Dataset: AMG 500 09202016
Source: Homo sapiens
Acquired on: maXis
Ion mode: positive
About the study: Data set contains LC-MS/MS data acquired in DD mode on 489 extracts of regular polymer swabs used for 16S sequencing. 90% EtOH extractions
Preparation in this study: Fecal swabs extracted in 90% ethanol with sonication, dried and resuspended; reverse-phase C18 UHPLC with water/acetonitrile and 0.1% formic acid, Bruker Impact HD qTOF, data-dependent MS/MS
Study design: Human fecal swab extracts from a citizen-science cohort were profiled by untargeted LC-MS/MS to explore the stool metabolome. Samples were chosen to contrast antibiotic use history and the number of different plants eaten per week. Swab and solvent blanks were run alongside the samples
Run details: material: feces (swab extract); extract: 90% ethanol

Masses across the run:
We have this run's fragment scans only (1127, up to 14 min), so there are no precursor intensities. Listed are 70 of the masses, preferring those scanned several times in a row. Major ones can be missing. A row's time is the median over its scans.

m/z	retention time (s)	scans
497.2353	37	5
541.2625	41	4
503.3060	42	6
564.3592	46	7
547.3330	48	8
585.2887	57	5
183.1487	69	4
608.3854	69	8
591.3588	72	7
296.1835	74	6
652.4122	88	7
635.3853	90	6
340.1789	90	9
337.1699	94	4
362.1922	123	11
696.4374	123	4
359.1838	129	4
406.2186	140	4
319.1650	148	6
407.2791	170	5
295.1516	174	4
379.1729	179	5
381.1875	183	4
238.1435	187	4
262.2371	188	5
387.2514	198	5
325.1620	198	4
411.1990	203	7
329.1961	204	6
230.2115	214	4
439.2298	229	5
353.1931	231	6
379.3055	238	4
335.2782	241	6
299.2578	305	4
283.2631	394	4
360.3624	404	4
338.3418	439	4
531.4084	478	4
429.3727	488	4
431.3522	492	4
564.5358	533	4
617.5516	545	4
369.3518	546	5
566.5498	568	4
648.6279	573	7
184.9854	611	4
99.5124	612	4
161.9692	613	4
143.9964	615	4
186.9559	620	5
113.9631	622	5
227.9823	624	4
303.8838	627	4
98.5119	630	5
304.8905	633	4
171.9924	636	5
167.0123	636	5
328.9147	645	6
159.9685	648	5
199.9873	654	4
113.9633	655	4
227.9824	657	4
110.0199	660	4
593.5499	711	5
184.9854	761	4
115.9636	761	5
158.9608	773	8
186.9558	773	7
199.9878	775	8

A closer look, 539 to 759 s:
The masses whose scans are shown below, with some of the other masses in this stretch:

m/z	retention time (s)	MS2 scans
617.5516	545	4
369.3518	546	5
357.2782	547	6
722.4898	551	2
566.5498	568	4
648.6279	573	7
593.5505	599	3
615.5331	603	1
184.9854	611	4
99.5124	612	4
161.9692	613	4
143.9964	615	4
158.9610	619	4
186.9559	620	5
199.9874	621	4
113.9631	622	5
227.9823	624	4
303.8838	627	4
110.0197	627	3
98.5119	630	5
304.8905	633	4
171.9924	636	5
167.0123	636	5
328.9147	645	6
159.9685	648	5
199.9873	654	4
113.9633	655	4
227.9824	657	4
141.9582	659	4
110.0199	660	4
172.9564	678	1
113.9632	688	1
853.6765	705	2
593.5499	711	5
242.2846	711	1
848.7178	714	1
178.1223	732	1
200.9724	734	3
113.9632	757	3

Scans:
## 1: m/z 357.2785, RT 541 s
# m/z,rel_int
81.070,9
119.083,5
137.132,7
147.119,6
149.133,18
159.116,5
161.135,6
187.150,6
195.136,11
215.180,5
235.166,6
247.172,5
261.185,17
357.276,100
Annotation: The ion is C24H37O2+.

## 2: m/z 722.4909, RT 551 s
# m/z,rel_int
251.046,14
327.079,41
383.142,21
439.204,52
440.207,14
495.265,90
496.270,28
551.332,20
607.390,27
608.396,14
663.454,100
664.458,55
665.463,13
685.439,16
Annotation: Ion formula probably C44H69NO5P+.
Peak assignments:
- 251.046 C12H12O4P+
- 439.204 C26H32O4P+
- 495.265 C30H40O4P+
- 607.390 C38H56O4P+
- 608.396 C38H57O4P+•
- 663.454 C42H64O4P+ (loss of C2H5NO)
- 664.458 C42H65O4P+•

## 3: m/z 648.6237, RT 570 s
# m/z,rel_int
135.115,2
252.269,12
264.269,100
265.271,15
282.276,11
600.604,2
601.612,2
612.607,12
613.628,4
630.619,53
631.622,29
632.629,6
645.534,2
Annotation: A weak lead: Cer 42:2;O2, C42H81NO3, [M+H]+.
Peak assignments:
- 252.269 C17H34N+
- 264.269 C18H34N+
- 612.607 C42H78NO+ (loss of 2 H2O)
- 630.619 C42H80NO2+ (loss of H2O)

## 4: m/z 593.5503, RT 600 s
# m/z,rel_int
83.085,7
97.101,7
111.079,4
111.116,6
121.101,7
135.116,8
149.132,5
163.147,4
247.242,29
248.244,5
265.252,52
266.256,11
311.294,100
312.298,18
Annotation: The ion is C38H73O4+.
Peak assignments:
- 83.085 C6H11+
- 97.101 C7H13+
- 111.079 C7H11O+
- 111.116 C8H15+
- 121.101 C9H13+
- 135.116 C10H15+
- 149.132 C11H17+
- 163.147 C12H19+
- 247.242 C18H31+
- 265.252 C18H33O+
- 311.294 C20H39O2+

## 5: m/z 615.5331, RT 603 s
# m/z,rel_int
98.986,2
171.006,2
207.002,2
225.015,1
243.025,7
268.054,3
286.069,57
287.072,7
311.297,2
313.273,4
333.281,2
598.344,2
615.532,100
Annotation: The ion is C38H72NaO4+. This ion alone may not settle the call.

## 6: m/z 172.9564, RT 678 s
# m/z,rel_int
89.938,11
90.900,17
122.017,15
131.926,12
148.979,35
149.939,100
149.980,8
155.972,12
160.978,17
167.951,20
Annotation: Reads as inorganic or metal-containing ion. A better scan would help confirm this.

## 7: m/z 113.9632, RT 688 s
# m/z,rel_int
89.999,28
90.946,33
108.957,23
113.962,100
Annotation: Reads as inorganic or metal-containing ion. A better scan would help confirm this.

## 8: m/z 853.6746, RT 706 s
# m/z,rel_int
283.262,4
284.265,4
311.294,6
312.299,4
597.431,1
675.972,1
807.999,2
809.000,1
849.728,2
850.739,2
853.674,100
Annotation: The ion is C48H94NaO10+. This ion alone may not settle the call.

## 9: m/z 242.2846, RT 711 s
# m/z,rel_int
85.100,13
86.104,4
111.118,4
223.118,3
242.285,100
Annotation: The ion is C16H36N+.

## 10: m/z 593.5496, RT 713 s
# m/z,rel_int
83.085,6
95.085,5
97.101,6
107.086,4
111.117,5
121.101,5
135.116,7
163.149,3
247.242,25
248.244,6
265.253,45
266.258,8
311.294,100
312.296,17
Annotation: The ion is C38H73O4+. Likely class: Fatty Acyls.
Peak assignments:
- 83.085 C6H11+
- 95.085 C7H11+
- 97.101 C7H13+
- 111.117 C8H15+
- 121.101 C9H13+
- 135.116 C10H15+
- 247.242 C18H31+
- 265.253 C18H33O+
- 311.294 C20H39O2+

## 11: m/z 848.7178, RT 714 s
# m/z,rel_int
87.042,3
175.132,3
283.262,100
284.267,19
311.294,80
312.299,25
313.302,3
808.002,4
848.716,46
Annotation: [M+NH4]+ of C48H94O10; a weak lead is CCCCCCCCCCCCCCCCCC(=O)OCCOCCOCCOCCOCCOCCOCCOC(=O)CCCCCCCCCCCCCCC or something close to it. Likely class: Glycerolipids.
Structure candidates for C48H94O10 [M+NH4]+, most likely first:
- CCCCCCCCCCCCCCCCCC(=O)OCCOCCOCCOCCOCCOCCOCCOC(=O)CCCCCCCCCCCCCCC 44%
- other 56%
Peak assignments:
- 283.262 C18H35O2+
- 311.294 C20H39O2+
- 848.716 precursor

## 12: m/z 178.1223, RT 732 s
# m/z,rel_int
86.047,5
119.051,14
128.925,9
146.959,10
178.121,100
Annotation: Ion formula probably C11H16NO+.

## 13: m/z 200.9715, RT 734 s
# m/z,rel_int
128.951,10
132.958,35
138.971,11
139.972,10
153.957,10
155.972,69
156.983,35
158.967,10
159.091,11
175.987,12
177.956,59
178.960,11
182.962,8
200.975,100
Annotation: Reads as inorganic or metal-containing ion.

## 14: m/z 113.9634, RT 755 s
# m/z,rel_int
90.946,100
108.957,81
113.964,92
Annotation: Reads as inorganic or metal-containing ion.

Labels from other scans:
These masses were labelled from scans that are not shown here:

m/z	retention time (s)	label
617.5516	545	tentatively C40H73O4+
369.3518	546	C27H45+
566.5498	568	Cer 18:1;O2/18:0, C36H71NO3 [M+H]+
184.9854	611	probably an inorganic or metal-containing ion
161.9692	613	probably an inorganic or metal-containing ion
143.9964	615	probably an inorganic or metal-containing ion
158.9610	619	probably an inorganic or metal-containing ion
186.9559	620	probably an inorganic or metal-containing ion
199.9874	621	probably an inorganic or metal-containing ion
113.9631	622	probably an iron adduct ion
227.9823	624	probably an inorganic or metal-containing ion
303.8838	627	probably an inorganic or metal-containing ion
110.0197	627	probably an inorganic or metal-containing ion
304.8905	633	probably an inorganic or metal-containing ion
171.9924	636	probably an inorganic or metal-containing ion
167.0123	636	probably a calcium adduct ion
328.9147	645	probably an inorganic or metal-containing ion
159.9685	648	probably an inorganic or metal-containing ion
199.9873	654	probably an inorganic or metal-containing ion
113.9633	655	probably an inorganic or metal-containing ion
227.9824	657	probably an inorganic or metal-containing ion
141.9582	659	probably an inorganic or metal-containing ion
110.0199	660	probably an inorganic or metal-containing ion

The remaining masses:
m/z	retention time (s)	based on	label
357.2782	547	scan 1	probably C24H37O2+
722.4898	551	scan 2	tentatively C44H69NO5P+
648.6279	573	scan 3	tentatively Cer 42:2;O2, C42H81NO3 [M+H]+
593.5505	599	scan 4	C38H73O4+
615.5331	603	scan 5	probably C38H72NaO4+
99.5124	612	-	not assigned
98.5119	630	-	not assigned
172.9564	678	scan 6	probably an inorganic or metal-containing ion
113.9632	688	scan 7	probably an inorganic or metal-containing ion
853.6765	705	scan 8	probably C48H94NaO10+
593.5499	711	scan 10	C38H73O4+
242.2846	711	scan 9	probably C16H36N+
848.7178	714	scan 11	tentatively CCCCCCCCCCCCCCCCCC(=O)OCCOCCOCCOCCOCCOCCOCCOC(=O)CCCCCCCCCCCCCCC or an isomer, C48H94O10 [M+NH4]+, usually a lab contaminant
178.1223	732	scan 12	tentatively C11H16NO+
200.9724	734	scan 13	probably an inorganic or metal-containing ion
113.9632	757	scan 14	probably an inorganic or metal-containing ion